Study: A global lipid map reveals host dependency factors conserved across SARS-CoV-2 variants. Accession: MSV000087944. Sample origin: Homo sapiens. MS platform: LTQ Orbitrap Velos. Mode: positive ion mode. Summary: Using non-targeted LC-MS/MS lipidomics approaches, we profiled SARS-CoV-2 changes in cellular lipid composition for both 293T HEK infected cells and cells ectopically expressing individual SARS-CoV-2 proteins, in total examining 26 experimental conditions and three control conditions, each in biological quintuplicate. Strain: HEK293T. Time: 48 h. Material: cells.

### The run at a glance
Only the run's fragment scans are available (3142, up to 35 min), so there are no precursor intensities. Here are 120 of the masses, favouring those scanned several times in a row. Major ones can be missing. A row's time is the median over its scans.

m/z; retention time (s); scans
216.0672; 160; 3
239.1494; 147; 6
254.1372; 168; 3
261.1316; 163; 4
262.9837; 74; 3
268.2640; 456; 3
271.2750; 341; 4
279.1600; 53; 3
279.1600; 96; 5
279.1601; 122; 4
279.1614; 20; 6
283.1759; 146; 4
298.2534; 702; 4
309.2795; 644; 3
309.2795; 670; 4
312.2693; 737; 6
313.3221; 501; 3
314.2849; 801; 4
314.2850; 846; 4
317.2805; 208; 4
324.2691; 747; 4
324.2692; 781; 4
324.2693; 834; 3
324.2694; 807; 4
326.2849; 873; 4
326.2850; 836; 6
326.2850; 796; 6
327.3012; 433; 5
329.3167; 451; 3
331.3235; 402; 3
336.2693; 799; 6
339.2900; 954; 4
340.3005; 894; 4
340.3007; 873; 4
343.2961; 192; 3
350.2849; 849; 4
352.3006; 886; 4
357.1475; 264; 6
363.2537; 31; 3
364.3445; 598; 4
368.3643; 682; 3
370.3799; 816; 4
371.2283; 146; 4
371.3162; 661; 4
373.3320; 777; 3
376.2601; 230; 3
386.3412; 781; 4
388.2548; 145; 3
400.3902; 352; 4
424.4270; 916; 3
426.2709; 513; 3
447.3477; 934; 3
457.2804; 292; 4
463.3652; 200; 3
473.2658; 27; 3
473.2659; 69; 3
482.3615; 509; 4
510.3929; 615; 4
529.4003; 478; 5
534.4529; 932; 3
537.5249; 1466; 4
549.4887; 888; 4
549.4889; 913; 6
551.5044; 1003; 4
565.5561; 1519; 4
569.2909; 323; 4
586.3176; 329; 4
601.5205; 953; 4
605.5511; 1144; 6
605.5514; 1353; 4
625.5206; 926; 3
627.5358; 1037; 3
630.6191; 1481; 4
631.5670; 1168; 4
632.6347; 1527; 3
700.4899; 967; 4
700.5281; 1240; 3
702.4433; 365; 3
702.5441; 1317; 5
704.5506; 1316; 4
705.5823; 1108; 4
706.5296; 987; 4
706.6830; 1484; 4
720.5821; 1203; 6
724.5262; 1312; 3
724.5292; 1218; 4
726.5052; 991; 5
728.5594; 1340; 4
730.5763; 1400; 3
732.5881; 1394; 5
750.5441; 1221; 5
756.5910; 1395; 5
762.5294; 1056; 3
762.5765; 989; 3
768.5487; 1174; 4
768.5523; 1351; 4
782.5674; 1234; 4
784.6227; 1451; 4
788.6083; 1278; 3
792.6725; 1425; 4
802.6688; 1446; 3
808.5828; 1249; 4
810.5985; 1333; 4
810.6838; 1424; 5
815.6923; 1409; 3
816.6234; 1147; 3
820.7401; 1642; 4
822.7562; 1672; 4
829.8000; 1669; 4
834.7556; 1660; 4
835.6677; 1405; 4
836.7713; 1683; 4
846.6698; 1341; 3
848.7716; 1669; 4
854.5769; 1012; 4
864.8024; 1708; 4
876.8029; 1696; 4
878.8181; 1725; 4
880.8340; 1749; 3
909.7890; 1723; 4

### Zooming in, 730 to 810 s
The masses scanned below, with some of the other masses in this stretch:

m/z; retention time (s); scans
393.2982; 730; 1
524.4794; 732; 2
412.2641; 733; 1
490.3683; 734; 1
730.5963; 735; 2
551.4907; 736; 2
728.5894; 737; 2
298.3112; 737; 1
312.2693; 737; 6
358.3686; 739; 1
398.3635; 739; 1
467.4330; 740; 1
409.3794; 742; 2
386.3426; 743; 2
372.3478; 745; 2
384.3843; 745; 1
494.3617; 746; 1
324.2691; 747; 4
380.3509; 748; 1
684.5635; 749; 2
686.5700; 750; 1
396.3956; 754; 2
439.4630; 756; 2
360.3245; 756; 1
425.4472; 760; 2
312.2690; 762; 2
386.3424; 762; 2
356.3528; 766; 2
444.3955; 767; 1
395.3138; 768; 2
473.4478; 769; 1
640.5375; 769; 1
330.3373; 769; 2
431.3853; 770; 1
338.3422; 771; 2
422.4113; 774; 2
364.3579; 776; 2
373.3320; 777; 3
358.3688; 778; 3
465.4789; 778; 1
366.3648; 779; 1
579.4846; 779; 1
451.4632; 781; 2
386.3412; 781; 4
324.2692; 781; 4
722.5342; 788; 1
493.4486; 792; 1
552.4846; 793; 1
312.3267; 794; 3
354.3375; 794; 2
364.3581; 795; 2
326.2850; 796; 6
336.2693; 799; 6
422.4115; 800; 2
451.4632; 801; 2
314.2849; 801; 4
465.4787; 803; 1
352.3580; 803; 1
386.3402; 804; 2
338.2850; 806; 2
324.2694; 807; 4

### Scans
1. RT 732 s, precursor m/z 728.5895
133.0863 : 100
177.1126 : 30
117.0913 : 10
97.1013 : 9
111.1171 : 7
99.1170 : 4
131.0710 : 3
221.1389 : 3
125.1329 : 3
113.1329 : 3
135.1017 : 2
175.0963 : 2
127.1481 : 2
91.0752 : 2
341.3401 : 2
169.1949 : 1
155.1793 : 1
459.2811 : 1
Tentatively CCCCCCCCCCCCCCCCCCOCCOCCOCCOCCOCCOCCOCCOCCOCCOCCO or a related isomer (C38H78O11, [M+NH4]+).
Annotated peaks: 97.1013 C7H13+ | 111.1171 C8H15+ | 117.0913 C6H13O2+

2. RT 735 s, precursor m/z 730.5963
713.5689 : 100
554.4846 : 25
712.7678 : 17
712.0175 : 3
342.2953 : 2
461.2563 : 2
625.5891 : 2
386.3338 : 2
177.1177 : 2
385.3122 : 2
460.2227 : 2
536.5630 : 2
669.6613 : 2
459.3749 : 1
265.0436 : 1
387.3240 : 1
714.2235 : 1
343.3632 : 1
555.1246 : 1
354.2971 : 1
Tentative composition C38H82NO11+. What was isolated is the M+2 isotope of that ion.

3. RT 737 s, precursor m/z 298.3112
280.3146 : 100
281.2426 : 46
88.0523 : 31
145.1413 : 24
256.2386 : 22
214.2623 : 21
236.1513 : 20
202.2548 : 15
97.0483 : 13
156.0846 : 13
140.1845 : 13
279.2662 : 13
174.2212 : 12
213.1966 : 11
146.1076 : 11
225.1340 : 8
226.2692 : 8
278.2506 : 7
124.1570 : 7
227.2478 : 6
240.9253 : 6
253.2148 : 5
Tentative composition C19H40NO+. Some main peaks are unassigned, so the spectrum may be mixed.

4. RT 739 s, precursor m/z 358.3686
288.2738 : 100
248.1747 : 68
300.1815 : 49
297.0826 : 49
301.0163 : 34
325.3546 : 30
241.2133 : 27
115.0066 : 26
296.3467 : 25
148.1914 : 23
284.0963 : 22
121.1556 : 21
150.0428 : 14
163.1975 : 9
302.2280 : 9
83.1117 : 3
Tentative composition C22H48NO2+. Some main peaks are unassigned, so the spectrum may be mixed.

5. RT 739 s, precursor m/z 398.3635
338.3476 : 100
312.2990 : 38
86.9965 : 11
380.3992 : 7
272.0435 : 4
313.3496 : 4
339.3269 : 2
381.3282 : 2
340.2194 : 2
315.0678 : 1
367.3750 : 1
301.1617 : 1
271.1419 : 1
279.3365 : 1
Tentative composition C24H48NO3+. This scan alone may not settle the call. Some main peaks are unassigned, so the spectrum may be mixed.

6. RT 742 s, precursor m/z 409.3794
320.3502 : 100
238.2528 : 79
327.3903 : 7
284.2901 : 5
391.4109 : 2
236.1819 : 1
Tentative composition C25H49N2O2+. This scan alone may not settle the call.

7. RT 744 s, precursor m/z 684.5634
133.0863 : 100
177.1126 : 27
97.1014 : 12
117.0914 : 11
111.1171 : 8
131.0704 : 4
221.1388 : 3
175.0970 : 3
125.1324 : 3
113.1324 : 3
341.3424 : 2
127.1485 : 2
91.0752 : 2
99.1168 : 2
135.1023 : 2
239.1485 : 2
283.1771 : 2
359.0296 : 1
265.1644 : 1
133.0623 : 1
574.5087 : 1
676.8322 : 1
Tentatively CCCCCCCCCCCCCCCCCCOCCOCCOCCOCCOCCOCCOCCOCCOCCO or a related isomer (C36H74O10, [M+NH4]+). Class: Organooxygen compounds.
Annotated peaks: 97.1014 C7H13+ | 111.1171 C8H15+ | 117.0914 C6H13O2+ | 131.0704 C6H11O3+

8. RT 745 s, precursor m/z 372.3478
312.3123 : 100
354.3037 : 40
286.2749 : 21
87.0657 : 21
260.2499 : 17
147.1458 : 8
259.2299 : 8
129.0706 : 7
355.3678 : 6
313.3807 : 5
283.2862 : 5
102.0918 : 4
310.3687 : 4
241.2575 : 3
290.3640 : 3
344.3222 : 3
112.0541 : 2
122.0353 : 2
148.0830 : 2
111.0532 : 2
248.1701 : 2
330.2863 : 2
Tentative composition C22H46NO3+. Some main peaks are unassigned, so the spectrum may be mixed.

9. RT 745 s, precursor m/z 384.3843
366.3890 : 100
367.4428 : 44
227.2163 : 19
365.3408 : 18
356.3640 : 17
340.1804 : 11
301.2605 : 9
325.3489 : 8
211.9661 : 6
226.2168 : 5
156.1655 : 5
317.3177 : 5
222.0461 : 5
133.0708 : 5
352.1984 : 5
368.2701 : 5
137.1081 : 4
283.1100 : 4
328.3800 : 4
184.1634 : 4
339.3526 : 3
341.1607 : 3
Tentative composition C24H50NO2+. Some main peaks are unassigned, so the spectrum may be mixed.

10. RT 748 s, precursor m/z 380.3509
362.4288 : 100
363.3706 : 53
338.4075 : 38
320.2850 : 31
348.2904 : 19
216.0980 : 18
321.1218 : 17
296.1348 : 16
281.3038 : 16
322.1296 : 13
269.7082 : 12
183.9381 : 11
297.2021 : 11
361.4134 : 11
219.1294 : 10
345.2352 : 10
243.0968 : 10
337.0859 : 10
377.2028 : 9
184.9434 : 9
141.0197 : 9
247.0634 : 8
Tentative composition C22H47NNaO2+. This ion alone may not settle the call. Some main peaks are unassigned, so the spectrum may be mixed.

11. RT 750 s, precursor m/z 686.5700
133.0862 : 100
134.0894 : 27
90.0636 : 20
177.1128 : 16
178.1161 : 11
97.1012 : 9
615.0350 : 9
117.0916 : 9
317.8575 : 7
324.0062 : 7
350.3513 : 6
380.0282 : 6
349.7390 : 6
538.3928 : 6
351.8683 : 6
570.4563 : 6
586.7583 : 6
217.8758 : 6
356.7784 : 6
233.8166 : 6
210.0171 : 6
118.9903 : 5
Likely formula C36H74O10 ([M+NH4]+, ion C36H78NO10+). What was isolated is the M+2 isotope of that ion.

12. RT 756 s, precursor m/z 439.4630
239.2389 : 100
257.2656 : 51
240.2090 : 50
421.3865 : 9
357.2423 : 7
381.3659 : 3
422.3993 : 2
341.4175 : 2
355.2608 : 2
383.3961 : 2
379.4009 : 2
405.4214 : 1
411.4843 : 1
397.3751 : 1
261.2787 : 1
Tentative composition C28H59N2O+. This scan alone may not settle the call. Some main peaks are unassigned, so the spectrum may be mixed.

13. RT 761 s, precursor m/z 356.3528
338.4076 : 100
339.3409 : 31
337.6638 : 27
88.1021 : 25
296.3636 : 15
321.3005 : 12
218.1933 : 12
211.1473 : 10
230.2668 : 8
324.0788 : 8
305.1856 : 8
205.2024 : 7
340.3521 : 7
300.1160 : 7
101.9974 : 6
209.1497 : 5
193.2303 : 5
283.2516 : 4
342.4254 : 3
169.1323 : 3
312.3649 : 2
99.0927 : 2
Tentative composition C22H46NO2+. Some main peaks are unassigned, so the spectrum may be mixed.

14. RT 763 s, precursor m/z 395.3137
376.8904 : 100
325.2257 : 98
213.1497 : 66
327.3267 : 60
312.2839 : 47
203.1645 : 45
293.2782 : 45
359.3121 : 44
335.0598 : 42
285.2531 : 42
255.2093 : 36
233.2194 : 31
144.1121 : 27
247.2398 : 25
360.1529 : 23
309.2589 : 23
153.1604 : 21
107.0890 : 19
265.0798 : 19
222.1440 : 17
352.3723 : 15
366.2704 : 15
Tentative composition C22H44NaO4+. This ion alone may not settle the call.

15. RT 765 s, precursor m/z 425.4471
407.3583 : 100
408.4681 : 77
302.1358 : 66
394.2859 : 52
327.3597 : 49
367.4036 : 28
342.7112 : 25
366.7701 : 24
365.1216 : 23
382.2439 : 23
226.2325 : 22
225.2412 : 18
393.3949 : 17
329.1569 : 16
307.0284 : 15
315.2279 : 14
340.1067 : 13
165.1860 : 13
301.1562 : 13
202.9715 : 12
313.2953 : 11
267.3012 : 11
Tentative composition C27H57N2O+. This scan alone may not settle the call. Some main peaks are unassigned, so the spectrum may be mixed.

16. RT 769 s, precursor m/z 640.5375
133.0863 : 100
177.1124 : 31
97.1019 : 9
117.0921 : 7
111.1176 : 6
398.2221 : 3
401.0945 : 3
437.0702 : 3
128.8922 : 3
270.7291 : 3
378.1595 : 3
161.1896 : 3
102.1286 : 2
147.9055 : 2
Tentatively CCCCCCCCCCCCCCCCCCOCCOCCOCCOCCOCCOCCOCCOCCO or a related isomer (C34H70O9, [M+NH4]+). Class: Organooxygen compounds.
Annotated peaks: 97.1019 C7H13+ | 111.1176 C8H15+ | 117.0921 C6H13O2+

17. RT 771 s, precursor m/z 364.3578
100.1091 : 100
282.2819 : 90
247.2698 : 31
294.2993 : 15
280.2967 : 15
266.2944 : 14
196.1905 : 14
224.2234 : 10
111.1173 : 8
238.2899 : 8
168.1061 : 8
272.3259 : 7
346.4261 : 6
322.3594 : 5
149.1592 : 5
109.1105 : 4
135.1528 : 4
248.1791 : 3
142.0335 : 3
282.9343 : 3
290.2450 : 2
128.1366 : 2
Tentative composition C24H46NO+. Some main peaks are unassigned, so the spectrum may be mixed.

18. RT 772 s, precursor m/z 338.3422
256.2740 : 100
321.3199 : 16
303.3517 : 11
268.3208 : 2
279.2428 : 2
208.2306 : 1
Tentative composition C22H44NO+.

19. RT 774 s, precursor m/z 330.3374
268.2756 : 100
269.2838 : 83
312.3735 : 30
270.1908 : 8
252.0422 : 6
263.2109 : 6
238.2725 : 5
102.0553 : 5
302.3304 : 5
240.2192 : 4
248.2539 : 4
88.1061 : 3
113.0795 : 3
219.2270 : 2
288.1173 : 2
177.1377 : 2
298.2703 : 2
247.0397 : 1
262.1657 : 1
Composition C20H44NO2+; not identified further. This scan alone may not settle the call.

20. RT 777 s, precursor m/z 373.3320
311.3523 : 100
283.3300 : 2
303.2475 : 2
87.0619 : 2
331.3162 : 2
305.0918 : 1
Tentative composition C22H45O4+. This scan alone may not settle the call. Some main peaks are unassigned, so the spectrum may be mixed.

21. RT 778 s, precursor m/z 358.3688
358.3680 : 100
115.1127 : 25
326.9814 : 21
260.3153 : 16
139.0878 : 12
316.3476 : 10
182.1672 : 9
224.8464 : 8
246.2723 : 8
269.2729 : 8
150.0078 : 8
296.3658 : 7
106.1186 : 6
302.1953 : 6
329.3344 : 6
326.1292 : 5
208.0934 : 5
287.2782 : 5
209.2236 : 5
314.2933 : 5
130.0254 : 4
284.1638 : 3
Tentative composition C22H48NO2+.

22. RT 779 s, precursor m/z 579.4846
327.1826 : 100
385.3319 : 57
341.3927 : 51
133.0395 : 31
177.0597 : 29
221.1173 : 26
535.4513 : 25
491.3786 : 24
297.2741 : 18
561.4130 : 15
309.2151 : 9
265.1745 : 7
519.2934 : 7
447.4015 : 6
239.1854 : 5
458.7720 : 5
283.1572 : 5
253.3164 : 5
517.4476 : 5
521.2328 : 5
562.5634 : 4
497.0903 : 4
Tentative composition C32H67O8+. This ion alone may not settle the call. Some main peaks are unassigned, so the spectrum may be mixed.

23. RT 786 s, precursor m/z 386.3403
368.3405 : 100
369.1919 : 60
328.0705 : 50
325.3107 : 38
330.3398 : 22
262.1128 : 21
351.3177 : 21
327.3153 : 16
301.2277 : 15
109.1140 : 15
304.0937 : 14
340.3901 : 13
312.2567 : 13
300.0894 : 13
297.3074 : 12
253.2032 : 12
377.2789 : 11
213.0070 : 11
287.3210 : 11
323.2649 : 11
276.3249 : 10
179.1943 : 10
Tentative composition C24H45NNaO+. This ion alone may not settle the call. Some main peaks are unassigned, so the spectrum may be mixed.

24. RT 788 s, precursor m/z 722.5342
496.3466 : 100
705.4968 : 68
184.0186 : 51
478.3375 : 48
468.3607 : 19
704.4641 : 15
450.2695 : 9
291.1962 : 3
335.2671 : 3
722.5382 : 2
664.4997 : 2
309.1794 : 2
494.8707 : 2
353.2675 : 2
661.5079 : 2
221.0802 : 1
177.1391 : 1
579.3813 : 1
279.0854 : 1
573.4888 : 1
Tentative composition C38H77NO9P+. This scan alone may not settle the call.

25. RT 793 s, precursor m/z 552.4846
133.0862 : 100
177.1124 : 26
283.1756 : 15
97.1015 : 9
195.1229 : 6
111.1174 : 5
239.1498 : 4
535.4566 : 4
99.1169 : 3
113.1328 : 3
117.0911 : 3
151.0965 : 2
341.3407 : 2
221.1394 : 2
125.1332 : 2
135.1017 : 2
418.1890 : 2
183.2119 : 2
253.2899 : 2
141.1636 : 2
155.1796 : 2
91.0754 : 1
Tentatively CCCCCCCCCCCCCCCCCCOCCOCCOCCOCCOCCOCCO or a related isomer (C30H62O7, [M+NH4]+). Class: Organooxygen compounds.
Annotated peaks: 97.1015 C7H13+ | 111.1174 C8H15+ | 195.1229 C8H19O5+ | 239.1498 C10H23O6+ | 283.1756 C12H27O7+

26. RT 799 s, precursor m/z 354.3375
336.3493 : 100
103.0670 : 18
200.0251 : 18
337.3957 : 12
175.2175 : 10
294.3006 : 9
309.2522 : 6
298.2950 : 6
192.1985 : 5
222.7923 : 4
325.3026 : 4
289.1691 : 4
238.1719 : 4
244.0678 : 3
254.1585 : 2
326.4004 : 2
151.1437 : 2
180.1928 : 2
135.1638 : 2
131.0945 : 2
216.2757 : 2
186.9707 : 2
Tentative composition C22H44NO2+. Some main peaks are unassigned, so the spectrum may be mixed.

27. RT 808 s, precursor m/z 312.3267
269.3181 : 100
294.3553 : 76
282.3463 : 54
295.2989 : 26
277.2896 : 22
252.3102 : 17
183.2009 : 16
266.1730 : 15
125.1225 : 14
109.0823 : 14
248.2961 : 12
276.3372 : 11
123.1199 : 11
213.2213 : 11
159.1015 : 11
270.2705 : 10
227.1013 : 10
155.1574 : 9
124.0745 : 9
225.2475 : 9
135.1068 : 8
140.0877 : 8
Tentative composition C20H42NO+. Some main peaks are unassigned, so the spectrum may be mixed.

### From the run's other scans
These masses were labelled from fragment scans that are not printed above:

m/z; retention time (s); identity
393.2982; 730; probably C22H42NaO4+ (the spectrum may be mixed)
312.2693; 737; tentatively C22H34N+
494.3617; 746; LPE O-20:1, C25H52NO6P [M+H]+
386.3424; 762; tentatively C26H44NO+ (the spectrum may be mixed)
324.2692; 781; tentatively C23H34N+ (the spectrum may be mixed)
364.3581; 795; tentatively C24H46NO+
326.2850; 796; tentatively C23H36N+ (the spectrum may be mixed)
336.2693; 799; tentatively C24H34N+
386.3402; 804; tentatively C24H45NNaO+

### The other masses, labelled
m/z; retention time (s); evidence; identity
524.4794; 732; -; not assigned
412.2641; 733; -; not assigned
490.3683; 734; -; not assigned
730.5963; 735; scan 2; perhaps an isotope peak of C38H82NO11+
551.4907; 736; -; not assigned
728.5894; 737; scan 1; tentatively CCCCCCCCCCCCCCCCCCOCCOCCOCCOCCOCCOCCOCCOCCOCCOCCO or an isomer, C38H78O11 [M+NH4]+, usually a lab contaminant
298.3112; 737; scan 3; tentatively C19H40NO+ (the spectrum may be mixed)
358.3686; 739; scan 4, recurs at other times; tentatively C22H48NO2+ (the spectrum may be mixed) (perhaps background, or a peak's tail)
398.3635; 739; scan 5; tentatively C24H48NO3+ (the spectrum may be mixed)
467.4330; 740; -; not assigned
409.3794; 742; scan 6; tentatively C25H49N2O2+
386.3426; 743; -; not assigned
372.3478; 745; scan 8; tentatively C22H46NO3+ (the spectrum may be mixed)
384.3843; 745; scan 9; tentatively C24H50NO2+ (the spectrum may be mixed)
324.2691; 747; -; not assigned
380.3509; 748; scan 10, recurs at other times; tentatively C22H47NNaO2+ (the spectrum may be mixed) (perhaps background, or a peak's tail)
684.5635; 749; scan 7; tentatively CCCCCCCCCCCCCCCCCCOCCOCCOCCOCCOCCOCCOCCOCCOCCO or an isomer, C36H74O10 [M+NH4]+, usually a lab contaminant
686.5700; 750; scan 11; perhaps an isotope peak of C36H78NO10+
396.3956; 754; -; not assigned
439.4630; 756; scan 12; tentatively C28H59N2O+ (the spectrum may be mixed)
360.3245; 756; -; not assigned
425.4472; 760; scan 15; tentatively C27H57N2O+ (the spectrum may be mixed)
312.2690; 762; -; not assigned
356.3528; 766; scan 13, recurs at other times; tentatively C22H46NO2+ (the spectrum may be mixed) (perhaps background, or a peak's tail)
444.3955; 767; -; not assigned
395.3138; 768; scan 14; tentatively C22H44NaO4+
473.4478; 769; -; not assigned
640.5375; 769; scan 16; tentatively CCCCCCCCCCCCCCCCCCOCCOCCOCCOCCOCCOCCOCCOCCO or an isomer, C34H70O9 [M+NH4]+, usually a lab contaminant
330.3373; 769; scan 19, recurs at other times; probably C20H44NO2+ (perhaps background, or a peak's tail)
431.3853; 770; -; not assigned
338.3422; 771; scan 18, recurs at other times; tentatively C22H44NO+ (perhaps background, or a peak's tail)
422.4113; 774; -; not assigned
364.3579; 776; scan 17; tentatively C24H46NO+ (the spectrum may be mixed)
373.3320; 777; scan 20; tentatively C22H45O4+ (the spectrum may be mixed)
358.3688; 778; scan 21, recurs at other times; tentatively C22H48NO2+ (perhaps background, or a peak's tail)
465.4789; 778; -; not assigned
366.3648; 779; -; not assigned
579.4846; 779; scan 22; tentatively C32H67O8+ (the spectrum may be mixed)
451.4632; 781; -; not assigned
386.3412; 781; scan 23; tentatively C24H45NNaO+ (the spectrum may be mixed)
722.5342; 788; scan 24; tentatively C38H77NO9P+
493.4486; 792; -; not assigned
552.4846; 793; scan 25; tentatively CCCCCCCCCCCCCCCCCCOCCOCCOCCOCCOCCOCCO or an isomer, C30H62O7 [M+NH4]+, usually a lab contaminant
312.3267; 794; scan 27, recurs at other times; tentatively C20H42NO+ (the spectrum may be mixed) (perhaps background, or a peak's tail)
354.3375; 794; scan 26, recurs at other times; tentatively C22H44NO2+ (the spectrum may be mixed) (perhaps background, or a peak's tail)
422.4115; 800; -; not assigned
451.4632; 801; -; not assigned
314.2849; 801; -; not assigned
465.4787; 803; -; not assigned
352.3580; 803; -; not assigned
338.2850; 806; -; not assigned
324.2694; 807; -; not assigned